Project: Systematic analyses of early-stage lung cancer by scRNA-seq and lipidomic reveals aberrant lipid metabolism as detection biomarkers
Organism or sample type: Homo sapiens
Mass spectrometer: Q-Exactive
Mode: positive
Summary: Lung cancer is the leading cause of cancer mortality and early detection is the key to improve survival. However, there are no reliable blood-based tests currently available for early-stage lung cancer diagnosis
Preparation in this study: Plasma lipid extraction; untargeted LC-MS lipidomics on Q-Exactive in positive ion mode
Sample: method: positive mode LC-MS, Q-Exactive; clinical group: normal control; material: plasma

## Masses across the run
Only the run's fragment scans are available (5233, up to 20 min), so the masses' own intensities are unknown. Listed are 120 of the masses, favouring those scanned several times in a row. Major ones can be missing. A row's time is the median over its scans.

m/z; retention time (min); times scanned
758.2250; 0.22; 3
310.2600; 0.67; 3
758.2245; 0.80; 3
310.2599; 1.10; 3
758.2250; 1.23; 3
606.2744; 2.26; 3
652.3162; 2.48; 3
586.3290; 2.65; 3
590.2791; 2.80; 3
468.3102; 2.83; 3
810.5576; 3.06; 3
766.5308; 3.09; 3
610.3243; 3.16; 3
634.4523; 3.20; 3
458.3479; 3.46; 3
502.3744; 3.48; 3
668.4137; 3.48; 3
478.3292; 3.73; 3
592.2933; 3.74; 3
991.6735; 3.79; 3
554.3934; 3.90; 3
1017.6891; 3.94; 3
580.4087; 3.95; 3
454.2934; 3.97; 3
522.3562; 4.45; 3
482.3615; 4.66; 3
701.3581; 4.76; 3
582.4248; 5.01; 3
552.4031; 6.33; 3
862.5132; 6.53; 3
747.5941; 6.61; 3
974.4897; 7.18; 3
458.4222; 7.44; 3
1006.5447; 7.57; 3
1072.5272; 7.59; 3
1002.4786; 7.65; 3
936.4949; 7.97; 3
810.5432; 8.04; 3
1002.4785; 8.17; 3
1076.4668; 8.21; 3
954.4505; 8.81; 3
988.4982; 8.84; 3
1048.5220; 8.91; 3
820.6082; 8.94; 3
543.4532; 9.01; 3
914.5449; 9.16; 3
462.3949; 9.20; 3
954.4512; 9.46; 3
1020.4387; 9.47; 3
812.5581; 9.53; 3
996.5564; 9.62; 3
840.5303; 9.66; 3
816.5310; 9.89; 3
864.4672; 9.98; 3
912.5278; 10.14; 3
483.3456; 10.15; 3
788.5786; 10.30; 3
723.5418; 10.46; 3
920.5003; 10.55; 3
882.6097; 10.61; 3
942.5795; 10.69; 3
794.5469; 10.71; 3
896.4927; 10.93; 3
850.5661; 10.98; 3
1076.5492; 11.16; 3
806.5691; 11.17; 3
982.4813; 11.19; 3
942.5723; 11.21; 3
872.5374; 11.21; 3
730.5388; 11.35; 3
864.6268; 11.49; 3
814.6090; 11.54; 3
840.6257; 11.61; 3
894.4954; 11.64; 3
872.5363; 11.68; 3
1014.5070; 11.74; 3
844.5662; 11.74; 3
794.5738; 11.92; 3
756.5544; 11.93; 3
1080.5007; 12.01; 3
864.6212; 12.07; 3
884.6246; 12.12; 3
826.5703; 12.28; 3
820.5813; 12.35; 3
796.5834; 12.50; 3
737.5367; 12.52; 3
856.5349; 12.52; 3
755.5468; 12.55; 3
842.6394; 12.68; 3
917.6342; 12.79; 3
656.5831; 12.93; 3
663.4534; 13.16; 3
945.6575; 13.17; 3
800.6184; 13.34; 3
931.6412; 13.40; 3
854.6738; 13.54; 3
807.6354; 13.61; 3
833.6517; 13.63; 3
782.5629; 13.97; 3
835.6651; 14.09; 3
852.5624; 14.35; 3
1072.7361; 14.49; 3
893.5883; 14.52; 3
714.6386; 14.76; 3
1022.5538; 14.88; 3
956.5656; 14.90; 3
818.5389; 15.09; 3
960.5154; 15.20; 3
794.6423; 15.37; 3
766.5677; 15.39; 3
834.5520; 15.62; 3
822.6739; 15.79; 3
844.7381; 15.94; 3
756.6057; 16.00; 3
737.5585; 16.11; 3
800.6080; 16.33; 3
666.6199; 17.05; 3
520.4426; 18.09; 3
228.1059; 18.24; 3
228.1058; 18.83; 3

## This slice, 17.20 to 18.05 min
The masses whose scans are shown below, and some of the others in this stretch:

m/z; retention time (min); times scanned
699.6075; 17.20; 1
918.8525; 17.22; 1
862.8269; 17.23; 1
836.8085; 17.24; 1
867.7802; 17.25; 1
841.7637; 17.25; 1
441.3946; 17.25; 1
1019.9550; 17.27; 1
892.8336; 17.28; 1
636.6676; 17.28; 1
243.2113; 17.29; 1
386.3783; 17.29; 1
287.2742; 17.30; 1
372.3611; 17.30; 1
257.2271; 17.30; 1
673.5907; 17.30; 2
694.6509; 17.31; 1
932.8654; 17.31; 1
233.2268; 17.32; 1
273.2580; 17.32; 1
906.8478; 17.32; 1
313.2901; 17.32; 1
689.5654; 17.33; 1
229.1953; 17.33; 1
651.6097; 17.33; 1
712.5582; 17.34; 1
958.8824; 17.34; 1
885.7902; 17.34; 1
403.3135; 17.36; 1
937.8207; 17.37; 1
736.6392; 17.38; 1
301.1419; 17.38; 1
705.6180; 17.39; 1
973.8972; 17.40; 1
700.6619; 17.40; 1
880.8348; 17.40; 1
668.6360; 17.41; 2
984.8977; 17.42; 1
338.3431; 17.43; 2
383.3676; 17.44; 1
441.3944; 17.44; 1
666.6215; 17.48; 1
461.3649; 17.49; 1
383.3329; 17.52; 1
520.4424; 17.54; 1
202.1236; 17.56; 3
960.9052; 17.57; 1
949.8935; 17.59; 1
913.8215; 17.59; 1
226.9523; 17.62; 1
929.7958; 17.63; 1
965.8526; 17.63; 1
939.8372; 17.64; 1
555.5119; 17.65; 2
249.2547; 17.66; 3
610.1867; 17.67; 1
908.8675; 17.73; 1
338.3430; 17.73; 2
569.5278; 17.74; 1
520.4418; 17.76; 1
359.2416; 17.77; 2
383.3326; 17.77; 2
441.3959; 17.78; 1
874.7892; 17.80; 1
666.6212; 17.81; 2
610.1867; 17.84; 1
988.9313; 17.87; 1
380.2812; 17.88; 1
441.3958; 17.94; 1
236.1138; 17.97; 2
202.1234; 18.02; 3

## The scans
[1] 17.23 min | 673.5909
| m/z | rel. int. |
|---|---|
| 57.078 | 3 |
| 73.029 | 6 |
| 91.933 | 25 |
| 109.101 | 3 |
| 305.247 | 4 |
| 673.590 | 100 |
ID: Ion formula C45H78NaO2+; adduct and structure open. This scan alone may not settle the call.

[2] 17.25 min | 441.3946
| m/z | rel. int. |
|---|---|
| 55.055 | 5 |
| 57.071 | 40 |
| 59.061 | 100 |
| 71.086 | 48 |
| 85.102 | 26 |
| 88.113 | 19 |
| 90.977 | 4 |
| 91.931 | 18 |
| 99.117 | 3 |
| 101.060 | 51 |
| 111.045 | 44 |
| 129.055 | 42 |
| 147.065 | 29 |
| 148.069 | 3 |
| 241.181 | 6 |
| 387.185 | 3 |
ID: C27H53O4+; most likely C27H52O4 as [M+H]+. No structure assigned. Likely class: Fatty Acyls.
Chance of each structure for C27H52O4 [M+H]+:
CCCCCCCCCCCCCOC(=O)CCCCC(=O)OCCCCCCCC (in silico) (0.14)
not listed (0.86)
Assigned peaks:
55.055 = C4H7+
57.071 = C4H9+
71.086 = C5H11+
85.102 = C6H13+
101.060 = C5H9O2+
111.045 = C6H7O2+
129.055 = C6H9O3+
147.065 = C6H11O4+
241.181 = C14H25O3+

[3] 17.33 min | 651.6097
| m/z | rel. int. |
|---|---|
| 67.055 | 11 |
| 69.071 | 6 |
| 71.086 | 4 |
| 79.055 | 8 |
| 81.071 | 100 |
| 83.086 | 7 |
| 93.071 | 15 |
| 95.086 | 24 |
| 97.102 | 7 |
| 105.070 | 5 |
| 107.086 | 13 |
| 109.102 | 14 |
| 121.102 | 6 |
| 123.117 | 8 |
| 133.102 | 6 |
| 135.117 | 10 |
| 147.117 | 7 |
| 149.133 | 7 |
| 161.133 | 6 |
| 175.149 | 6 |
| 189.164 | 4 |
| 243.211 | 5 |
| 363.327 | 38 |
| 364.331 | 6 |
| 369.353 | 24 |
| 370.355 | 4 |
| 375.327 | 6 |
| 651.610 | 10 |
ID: Tentatively the lipid CE 18:1 (C45H78O2, [M+H]+).
Assigned peaks:
67.055 = C5H7+
69.071 = C5H9+
71.086 = C5H11+
79.055 = C6H7+
81.071 = C6H9+
83.086 = C6H11+
93.071 = C7H9+
95.086 = C7H11+
97.102 = C7H13+
105.070 = C8H9+
107.086 = C8H11+
109.102 = C8H13+
121.102 = C9H13+
123.117 = C9H15+
133.102 = C10H13+
135.117 = C10H15+
147.117 = C11H15+
149.133 = C11H17+
161.133 = C12H17+
175.149 = C13H19+
243.211 = C18H27+
363.327 = C24H43O2+
369.353 = C27H45+
375.327 = C25H43O2+
651.610 = C45H79O2+ precursor

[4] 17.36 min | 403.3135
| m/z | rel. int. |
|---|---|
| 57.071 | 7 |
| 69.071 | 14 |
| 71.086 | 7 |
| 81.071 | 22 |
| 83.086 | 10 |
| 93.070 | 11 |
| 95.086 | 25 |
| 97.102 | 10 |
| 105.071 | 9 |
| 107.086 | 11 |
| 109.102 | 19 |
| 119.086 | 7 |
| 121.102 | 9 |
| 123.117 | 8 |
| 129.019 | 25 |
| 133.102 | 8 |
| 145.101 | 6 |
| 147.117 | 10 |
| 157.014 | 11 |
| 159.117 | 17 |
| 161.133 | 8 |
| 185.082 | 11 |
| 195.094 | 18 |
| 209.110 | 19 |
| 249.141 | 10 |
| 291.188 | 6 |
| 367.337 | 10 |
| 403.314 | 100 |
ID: Precursor loses HCl to 367.337. Fragments with one fitting formula: 121.102 C9H13+, 109.102 C8H13+, 107.086 C8H11+, 105.071 C8H9+, 97.102 C7H13+, 95.086 C7H11+, 93.070 C7H9+, 83.086 C6H11+, 81.071 C6H9+, 71.086 C5H11+, 69.071 C5H9+, 57.071 C4H9+.

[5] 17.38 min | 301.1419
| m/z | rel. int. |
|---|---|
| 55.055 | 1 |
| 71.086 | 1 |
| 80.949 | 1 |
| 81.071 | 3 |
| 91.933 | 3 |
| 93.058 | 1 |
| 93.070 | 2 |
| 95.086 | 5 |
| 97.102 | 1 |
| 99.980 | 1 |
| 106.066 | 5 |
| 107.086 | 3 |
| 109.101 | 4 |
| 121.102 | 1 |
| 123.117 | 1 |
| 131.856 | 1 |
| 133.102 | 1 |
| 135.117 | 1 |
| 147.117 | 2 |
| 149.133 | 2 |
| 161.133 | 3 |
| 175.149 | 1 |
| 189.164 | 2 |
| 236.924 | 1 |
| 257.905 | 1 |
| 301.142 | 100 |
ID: Fragments with one fitting formula: 121.102 C9H13+, 107.086 C8H11+, 97.102 C7H13+, 95.086 C7H11+, 93.070 C7H9+, 81.071 C6H9+, 71.086 C5H11+, 55.055 C4H7+.

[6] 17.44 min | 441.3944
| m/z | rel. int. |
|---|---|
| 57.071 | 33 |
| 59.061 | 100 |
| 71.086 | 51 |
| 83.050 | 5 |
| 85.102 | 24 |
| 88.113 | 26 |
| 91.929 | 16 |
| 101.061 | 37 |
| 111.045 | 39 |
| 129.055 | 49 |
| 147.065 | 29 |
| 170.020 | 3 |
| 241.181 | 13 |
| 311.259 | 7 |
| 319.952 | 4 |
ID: C27H53O4+; most likely C27H52O4 as [M+H]+. No structure assigned. Likely class: Fatty Acyls.
Chance of each structure for C27H52O4 [M+H]+:
CCCCCCCCCCCCCOC(=O)CCCCC(=O)OCCCCCCCC (in silico) (0.14)
not listed (0.86)
Assigned peaks:
57.071 = C4H9+
71.086 = C5H11+
83.050 = C5H7O+
85.102 = C6H13+
101.061 = C5H9O2+
111.045 = C6H7O2+
129.055 = C6H9O3+
147.065 = C6H11O4+
241.181 = C14H25O3+
311.259 = C19H35O3+

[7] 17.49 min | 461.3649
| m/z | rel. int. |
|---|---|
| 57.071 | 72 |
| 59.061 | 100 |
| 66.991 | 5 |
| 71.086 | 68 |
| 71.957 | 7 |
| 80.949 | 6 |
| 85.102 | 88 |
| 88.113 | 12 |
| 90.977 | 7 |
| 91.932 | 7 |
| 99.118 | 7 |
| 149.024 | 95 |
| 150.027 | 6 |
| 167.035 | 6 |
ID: Ion formula C29H49O4+; adduct and structure open. Likely class: Benzene and substituted derivatives.
Assigned peaks:
57.071 = C4H9+
71.086 = C5H11+
85.102 = C6H13+
99.118 = C7H15+
149.024 = C8H5O3+
167.035 = C8H7O4+

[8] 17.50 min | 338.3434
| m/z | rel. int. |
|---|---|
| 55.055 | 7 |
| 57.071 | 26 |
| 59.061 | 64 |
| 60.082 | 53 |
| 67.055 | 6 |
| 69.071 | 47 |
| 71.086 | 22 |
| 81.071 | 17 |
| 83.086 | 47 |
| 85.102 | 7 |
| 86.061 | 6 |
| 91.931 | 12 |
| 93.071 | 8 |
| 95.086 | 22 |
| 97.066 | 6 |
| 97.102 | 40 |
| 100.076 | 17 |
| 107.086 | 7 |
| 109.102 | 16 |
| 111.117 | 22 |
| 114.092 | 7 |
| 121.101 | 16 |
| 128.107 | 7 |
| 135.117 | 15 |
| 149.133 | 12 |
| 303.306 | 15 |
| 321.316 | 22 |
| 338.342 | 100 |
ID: C22H44NO+; most likely C22H43NO as [M+H]+. No structure assigned.
Assigned peaks:
55.055 = C4H7+
57.071 = C4H9+
60.082 = C3H10N+
67.055 = C5H7+
69.071 = C5H9+
71.086 = C5H11+
81.071 = C6H9+
83.086 = C6H11+
85.102 = C6H13+
86.061 = C4H8NO+
93.071 = C7H9+
95.086 = C7H11+
97.066 = C6H9O+
97.102 = C7H13+
100.076 = C5H10NO+
107.086 = C8H11+
109.102 = C8H13+
111.117 = C8H15+
114.092 = C6H12NO+
121.101 = C9H13+
128.107 = C7H14NO+
135.117 = C10H15+
149.133 = C11H17+
303.306 = C22H39+ (loss of H2O + NH3)
321.316 = C22H41O+ (loss of NH3)
338.342 = C22H44NO+ precursor

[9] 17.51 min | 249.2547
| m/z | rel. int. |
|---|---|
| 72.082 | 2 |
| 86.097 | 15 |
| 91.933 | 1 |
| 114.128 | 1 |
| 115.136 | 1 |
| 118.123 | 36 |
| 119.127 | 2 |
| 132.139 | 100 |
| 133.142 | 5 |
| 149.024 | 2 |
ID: Fragments with one fitting formula: 132.139 C7H18NO+, 118.123 C6H16NO+.

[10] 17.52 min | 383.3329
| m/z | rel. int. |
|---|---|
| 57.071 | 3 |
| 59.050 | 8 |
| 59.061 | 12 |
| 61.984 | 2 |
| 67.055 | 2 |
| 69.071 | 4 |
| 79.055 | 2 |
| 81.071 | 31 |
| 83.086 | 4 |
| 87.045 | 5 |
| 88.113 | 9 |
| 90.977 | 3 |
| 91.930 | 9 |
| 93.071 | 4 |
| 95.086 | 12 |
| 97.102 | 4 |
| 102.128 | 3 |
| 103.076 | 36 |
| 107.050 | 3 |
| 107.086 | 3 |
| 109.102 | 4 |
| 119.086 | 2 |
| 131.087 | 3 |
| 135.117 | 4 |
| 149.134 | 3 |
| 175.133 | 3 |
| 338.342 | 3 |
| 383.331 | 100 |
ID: Ion formula C27H43O+; adduct and structure open. This scan alone may not settle the call.
Chance of each structure for C27H42O [M+H]+:
CC(C)C(=O)CCC(C)C1CCC2C3CC=C4C=CCCC4(C)C3CCC12C (0.15)
CC(C=CC1CC1C)C1CCC2C3CCC4=CC(O)CCC4(C)C3CCC12C (0.07)
CC(C)=CCCC(C)=C1CCC2C3CC=C4CC(O)CCC4(C)C3CCC12C (0.04)
not listed (0.74)
Assigned peaks:
57.071 = C4H9+
59.050 = C3H7O+
67.055 = C5H7+
69.071 = C5H9+
79.055 = C6H7+
81.071 = C6H9+
83.086 = C6H11+
93.071 = C7H9+
95.086 = C7H11+
97.102 = C7H13+
107.050 = C7H7O+
107.086 = C8H11+
109.102 = C8H13+
119.086 = C9H11+
131.087 = C10H11+
135.117 = C10H15+
149.134 = C11H17+
383.331 = C27H43O+ precursor

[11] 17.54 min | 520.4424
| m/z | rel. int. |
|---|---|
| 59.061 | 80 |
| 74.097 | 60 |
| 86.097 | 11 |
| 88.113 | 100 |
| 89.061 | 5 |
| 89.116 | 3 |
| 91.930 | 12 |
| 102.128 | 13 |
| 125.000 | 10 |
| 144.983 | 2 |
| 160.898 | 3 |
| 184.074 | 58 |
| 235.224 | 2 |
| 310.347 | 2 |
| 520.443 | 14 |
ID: Fragments with one fitting formula: 102.128 C6H16N+, 89.061 C4H9O2+, 88.113 C5H14N+, 86.097 C5H12N+, 74.097 C4H12N+, 59.061 C2H7N2+.

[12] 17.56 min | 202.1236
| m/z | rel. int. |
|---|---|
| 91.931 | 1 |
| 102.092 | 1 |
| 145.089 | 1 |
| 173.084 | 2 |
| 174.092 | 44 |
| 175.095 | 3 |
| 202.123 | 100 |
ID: [M+H]+ of C13H15NO; best candidate, uncertain: 6-ethoxy-2,4-dimethylquinoline, CCOc1ccc2nc(C)cc(C)c2c1.
Chance of each structure for C13H15NO [M+H]+:
6-ethoxy-2,4-dimethylquinoline, CCOc1ccc2nc(C)cc(C)c2c1 (0.66)
not listed (0.34)
Assigned peaks:
174.092 = C11H12NO+ (loss of C2H4)
202.123 = C13H16NO+ precursor

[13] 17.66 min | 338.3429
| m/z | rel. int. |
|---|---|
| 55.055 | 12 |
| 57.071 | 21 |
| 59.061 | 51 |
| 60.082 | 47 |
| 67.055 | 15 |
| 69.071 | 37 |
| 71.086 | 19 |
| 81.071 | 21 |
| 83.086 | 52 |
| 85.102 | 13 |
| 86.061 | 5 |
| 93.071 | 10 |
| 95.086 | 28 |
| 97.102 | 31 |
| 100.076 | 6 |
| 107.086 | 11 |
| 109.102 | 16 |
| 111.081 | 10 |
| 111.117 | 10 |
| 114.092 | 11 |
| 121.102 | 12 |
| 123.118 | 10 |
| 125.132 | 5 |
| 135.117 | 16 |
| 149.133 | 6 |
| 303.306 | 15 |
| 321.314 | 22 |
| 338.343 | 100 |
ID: C22H44NO+; most likely C22H43NO as [M+H]+. No structure assigned.
Assigned peaks:
55.055 = C4H7+
57.071 = C4H9+
60.082 = C3H10N+
67.055 = C5H7+
69.071 = C5H9+
71.086 = C5H11+
81.071 = C6H9+
83.086 = C6H11+
85.102 = C6H13+
86.061 = C4H8NO+
93.071 = C7H9+
95.086 = C7H11+
97.102 = C7H13+
100.076 = C5H10NO+
107.086 = C8H11+
109.102 = C8H13+
111.081 = C7H11O+
111.117 = C8H15+
114.092 = C6H12NO+
121.102 = C9H13+
123.118 = C9H15+
125.132 = C9H17+
135.117 = C10H15+
149.133 = C11H17+
303.306 = C22H39+ (loss of H2O + NH3)
321.314 = C22H41O+ (loss of NH3)
338.343 = C22H44NO+ precursor

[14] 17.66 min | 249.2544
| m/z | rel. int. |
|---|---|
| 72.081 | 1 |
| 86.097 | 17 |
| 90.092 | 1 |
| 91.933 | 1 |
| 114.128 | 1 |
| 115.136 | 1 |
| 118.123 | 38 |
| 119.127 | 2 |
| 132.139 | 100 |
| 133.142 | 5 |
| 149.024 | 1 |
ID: Fragments with one fitting formula: 132.139 C7H18NO+, 118.123 C6H16NO+.

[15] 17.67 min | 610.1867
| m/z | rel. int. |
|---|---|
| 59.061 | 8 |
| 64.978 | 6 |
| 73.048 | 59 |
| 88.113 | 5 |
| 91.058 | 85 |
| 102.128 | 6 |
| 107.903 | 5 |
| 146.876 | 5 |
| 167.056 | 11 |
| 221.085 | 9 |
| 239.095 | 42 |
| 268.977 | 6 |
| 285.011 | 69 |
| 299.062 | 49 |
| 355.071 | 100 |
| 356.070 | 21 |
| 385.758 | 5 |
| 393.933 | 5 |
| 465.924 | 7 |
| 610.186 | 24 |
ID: Reads as siloxane background ion.

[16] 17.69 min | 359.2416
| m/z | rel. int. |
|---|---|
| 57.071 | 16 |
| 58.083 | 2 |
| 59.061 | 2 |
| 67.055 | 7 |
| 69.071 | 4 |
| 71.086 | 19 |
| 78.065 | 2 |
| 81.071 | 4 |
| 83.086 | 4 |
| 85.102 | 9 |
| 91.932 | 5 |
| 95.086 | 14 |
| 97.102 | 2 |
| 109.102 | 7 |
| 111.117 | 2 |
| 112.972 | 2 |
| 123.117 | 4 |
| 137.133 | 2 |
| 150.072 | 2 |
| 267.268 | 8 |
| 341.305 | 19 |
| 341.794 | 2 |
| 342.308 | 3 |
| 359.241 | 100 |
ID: C17H36NaO6+; most likely C17H36O6 as [M+Na]+. No structure assigned. This ion alone may not settle the call.
Assigned peaks:
57.071 = C4H9+
67.055 = C5H7+
69.071 = C5H9+
71.086 = C5H11+
81.071 = C6H9+
83.086 = C6H11+
85.102 = C6H13+
95.086 = C7H11+
97.102 = C7H13+
109.102 = C8H13+
111.117 = C8H15+
123.117 = C9H15+
137.133 = C10H17+
359.241 = C17H36NaO6+ precursor

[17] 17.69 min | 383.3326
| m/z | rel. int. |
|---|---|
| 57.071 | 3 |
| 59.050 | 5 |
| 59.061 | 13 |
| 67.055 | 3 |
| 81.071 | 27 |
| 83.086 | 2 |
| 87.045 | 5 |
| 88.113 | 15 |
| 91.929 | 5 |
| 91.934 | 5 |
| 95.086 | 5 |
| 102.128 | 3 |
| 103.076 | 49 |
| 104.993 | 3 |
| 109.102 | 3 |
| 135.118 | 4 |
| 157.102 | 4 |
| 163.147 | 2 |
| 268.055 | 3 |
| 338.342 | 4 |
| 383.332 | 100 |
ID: Best ion formula, uncertain: C27H43O+. The call may need more than this one scan.

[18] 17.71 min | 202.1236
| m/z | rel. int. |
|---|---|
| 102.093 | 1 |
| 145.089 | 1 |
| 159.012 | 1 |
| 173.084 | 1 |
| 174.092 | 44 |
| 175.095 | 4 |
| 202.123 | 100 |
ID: [M+H]+ of C13H15NO; best candidate, uncertain: 6-ethoxy-2,4-dimethylquinoline, CCOc1ccc2nc(C)cc(C)c2c1.
Chance of each structure for C13H15NO [M+H]+:
6-ethoxy-2,4-dimethylquinoline, CCOc1ccc2nc(C)cc(C)c2c1 (0.67)
not listed (0.33)
Assigned peaks:
174.092 = C11H12NO+ (loss of C2H4)
202.123 = C13H16NO+ precursor

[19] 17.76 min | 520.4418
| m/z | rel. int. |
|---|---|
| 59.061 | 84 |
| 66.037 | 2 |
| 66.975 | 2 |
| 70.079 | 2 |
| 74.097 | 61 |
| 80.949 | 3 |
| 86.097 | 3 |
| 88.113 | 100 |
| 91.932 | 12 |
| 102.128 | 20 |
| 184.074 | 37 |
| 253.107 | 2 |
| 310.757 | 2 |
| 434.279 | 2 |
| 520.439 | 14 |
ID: Fragments with one fitting formula: 102.128 C6H16N+, 88.113 C5H14N+, 74.097 C4H12N+, 59.061 C2H7N2+.

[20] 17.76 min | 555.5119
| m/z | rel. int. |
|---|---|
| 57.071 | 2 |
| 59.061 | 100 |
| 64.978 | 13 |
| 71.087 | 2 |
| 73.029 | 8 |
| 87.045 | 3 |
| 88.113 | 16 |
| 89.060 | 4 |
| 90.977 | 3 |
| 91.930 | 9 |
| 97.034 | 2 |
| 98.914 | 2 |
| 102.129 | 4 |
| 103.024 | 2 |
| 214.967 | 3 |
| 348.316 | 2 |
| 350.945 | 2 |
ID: Best ion formula, uncertain: C33H67N2O4+. This ion alone may not settle the call.
Assigned peaks:
59.061 = C2H7N2+
73.029 = C3H5O2+
88.113 = C5H14N+

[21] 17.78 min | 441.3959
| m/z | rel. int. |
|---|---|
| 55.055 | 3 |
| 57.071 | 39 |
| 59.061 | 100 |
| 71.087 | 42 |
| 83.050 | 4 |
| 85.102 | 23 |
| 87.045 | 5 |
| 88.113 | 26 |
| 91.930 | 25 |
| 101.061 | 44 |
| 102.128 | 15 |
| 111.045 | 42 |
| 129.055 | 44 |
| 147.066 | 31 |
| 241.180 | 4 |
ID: C27H53O4+; most likely C27H52O4 as [M+H]+. No structure assigned. Likely class: Fatty Acyls.
Chance of each structure for C27H52O4 [M+H]+:
CCCCCCCCCCCCCOC(=O)CCCCC(=O)OCCCCCCCC (in silico) (0.14)
not listed (0.86)
Assigned peaks:
57.071 = C4H9+
71.087 = C5H11+
83.050 = C5H7O+
85.102 = C6H13+
87.045 = C4H7O2+
101.061 = C5H9O2+
111.045 = C6H7O2+
129.055 = C6H9O3+
147.066 = C6H11O4+

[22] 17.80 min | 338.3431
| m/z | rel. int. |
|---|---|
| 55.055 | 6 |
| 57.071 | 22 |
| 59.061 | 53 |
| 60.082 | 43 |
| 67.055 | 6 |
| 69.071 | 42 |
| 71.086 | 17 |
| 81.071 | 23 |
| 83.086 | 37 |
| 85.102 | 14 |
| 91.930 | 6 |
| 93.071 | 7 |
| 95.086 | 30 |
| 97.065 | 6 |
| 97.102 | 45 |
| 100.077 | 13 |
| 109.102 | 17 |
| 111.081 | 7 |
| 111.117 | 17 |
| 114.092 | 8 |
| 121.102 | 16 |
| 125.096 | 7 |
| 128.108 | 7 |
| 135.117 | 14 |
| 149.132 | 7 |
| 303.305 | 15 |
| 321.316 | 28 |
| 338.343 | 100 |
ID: C22H44NO+; most likely C22H43NO as [M+H]+. No structure assigned.
Assigned peaks:
55.055 = C4H7+
57.071 = C4H9+
60.082 = C3H10N+
67.055 = C5H7+
69.071 = C5H9+
71.086 = C5H11+
81.071 = C6H9+
83.086 = C6H11+
85.102 = C6H13+
93.071 = C7H9+
95.086 = C7H11+
97.065 = C6H9O+
97.102 = C7H13+
100.077 = C5H10NO+
109.102 = C8H13+
111.081 = C7H11O+
111.117 = C8H15+
114.092 = C6H12NO+
121.102 = C9H13+
125.096 = C8H13O+
128.108 = C7H14NO+
135.117 = C10H15+
149.132 = C11H17+
303.305 = C22H39+ (loss of H2O + NH3)
321.316 = C22H41O+ (loss of NH3)
338.343 = C22H44NO+ precursor

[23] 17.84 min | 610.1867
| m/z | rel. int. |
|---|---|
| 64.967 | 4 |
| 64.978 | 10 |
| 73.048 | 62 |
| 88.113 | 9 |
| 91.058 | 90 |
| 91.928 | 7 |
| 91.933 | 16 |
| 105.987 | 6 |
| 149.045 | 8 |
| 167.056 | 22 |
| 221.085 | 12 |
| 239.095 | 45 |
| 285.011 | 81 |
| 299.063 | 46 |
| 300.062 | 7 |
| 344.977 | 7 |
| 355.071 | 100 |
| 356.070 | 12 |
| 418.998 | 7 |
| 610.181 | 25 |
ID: Reads as siloxane background ion.

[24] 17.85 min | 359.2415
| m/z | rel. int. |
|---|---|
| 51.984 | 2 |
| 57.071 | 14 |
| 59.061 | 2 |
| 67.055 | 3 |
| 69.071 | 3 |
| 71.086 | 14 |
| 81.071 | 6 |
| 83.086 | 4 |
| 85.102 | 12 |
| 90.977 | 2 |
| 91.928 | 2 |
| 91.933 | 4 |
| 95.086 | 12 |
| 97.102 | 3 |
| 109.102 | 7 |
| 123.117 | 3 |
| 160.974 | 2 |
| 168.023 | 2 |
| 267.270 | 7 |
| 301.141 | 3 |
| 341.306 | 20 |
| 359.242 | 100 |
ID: C17H36NaO6+; most likely C17H36O6 as [M+Na]+. No structure assigned. Likely class: Organooxygen compounds. This ion alone may not settle the call.
Assigned peaks:
57.071 = C4H9+
67.055 = C5H7+
69.071 = C5H9+
71.086 = C5H11+
81.071 = C6H9+
83.086 = C6H11+
85.102 = C6H13+
95.086 = C7H11+
97.102 = C7H13+
109.102 = C8H13+
123.117 = C9H15+
359.242 = C17H36NaO6+ precursor

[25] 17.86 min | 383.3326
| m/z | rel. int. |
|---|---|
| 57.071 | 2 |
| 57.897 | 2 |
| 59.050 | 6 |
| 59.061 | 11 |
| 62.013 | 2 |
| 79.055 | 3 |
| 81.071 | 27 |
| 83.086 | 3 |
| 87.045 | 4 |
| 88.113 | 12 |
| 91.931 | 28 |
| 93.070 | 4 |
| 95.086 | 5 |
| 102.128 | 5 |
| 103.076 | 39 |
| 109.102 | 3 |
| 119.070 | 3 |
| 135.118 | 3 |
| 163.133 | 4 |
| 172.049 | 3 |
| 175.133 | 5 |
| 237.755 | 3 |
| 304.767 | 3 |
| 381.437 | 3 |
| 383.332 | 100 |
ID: Best ion formula, uncertain: C27H43O+. The call may need more than this one scan.

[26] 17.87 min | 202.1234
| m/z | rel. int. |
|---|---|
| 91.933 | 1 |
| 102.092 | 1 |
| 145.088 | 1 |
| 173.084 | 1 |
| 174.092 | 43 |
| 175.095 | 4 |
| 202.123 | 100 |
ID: [M+H]+ of C13H15NO; best candidate, uncertain: 6-ethoxy-2,4-dimethylquinoline, CCOc1ccc2nc(C)cc(C)c2c1.
Chance of each structure for C13H15NO [M+H]+:
6-ethoxy-2,4-dimethylquinoline, CCOc1ccc2nc(C)cc(C)c2c1 (0.66)
not listed (0.34)
Assigned peaks:
174.092 = C11H12NO+ (loss of C2H4)
202.123 = C13H16NO+ precursor

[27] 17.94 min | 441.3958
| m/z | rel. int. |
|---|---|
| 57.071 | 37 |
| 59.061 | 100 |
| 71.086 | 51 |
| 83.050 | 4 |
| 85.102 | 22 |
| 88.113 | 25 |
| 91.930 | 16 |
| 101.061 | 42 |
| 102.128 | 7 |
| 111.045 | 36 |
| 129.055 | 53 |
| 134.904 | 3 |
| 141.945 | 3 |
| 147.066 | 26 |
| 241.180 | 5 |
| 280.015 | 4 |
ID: C27H53O4+; most likely C27H52O4 as [M+H]+. No structure assigned. Likely class: Fatty Acyls.
Chance of each structure for C27H52O4 [M+H]+:
CCCCCCCCCCCCCOC(=O)CCCCC(=O)OCCCCCCCC (in silico) (0.14)
not listed (0.86)
Assigned peaks:
57.071 = C4H9+
71.086 = C5H11+
85.102 = C6H13+
101.061 = C5H9O2+
111.045 = C6H7O2+
129.055 = C6H9O3+
147.066 = C6H11O4+
241.180 = C14H25O3+

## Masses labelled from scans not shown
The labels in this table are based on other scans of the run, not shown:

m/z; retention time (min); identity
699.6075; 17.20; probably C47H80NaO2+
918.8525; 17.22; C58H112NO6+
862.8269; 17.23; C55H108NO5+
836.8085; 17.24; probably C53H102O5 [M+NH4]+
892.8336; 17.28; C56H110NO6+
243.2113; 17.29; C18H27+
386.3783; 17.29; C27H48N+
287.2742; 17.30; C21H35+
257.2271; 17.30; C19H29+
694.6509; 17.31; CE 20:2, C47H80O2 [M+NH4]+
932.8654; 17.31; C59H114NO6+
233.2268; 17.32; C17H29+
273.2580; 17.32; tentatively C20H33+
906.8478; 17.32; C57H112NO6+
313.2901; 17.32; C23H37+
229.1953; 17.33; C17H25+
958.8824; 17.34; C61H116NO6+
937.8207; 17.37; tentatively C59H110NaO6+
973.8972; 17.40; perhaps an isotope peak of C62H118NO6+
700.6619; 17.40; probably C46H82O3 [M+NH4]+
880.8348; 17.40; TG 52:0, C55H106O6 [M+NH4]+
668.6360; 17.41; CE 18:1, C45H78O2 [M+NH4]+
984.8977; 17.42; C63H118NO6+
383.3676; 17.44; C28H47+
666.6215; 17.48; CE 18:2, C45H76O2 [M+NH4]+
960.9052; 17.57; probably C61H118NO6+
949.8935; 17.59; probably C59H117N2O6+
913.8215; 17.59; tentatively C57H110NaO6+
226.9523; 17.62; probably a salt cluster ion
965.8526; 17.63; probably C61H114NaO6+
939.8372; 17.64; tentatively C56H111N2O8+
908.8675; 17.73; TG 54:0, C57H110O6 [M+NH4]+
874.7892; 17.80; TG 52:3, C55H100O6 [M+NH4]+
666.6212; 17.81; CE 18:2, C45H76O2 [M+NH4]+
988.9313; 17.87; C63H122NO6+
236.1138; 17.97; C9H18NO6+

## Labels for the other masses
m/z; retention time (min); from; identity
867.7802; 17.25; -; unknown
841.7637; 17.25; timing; probably [M+Na]+ of the molecule that gives 836.8085 (C53H102O5)
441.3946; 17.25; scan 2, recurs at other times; probably C27H52O4 [M+H]+ (perhaps background, or a peak's tail)
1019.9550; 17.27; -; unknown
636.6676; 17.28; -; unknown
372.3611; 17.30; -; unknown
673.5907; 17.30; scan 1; probably C45H78NaO2+
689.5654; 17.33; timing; probably [M+K]+ of the molecule that gives 668.6360 (CE 18:1)
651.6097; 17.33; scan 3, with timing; probably [M+H]+ of the molecule that gives 668.6360 (CE 18:1)
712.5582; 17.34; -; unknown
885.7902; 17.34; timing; probably [M+Na]+ of the molecule that gives 880.8348 (TG 52:0)
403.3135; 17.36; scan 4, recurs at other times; unknown (perhaps background, or a peak's tail)
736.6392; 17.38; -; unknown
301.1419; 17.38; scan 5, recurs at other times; unknown (perhaps background, or a peak's tail)
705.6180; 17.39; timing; probably [M+Na]+ of the molecule that gives 700.6619 (C46H82O3)
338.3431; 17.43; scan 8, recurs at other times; probably C22H43NO [M+H]+ (perhaps background, or a peak's tail)
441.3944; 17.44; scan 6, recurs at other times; probably C27H52O4 [M+H]+ (perhaps background, or a peak's tail)
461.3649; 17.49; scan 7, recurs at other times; C29H49O4+ (perhaps background, or a peak's tail)
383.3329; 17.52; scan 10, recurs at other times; probably C27H43O+ (perhaps background, or a peak's tail)
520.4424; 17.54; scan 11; unknown
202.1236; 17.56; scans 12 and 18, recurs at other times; tentatively 6-ethoxy-2,4-dimethylquinoline, C13H15NO [M+H]+ (perhaps background, or a peak's tail)
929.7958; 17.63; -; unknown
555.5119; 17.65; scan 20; tentatively C33H67N2O4+
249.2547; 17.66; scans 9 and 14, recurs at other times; unknown (perhaps background, or a peak's tail)
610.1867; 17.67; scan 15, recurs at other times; probably a siloxane background ion (perhaps background, or a peak's tail)
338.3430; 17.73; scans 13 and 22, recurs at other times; probably C22H43NO [M+H]+ (perhaps background, or a peak's tail)
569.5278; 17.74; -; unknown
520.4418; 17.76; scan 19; unknown
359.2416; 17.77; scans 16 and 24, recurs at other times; probably C17H36O6 [M+Na]+ (perhaps background, or a peak's tail)
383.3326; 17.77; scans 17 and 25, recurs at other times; tentatively C27H43O+ (perhaps background, or a peak's tail)
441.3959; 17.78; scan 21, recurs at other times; probably C27H52O4 [M+H]+ (perhaps background, or a peak's tail)
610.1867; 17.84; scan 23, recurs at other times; probably a siloxane background ion (perhaps background, or a peak's tail)
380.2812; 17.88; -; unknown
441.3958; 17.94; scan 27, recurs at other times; probably C27H52O4 [M+H]+ (perhaps background, or a peak's tail)
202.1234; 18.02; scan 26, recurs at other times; tentatively 6-ethoxy-2,4-dimethylquinoline, C13H15NO [M+H]+ (perhaps background, or a peak's tail)

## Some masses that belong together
- At 17.24 min, 2 masses probably come from one molecule, C53H102O5: 836.8085 [M+NH4]+ and 841.7637 [M+Na]+.
- At 17.40 min, 2 masses probably come from one molecule, C46H82O3: 700.6619 [M+NH4]+ and 705.6180 [M+Na]+.
- At 17.40 min, 2 masses probably come from one molecule, TG 52:0 (C55H106O6): 880.8348 [M+NH4]+ and 885.7902 [M+Na]+.
- At 17.41 min, 3 masses probably come from one molecule, CE 18:1 (C45H78O2): 668.6360 [M+NH4]+, 651.6097 [M+H]+ and 689.5654 [M+K]+.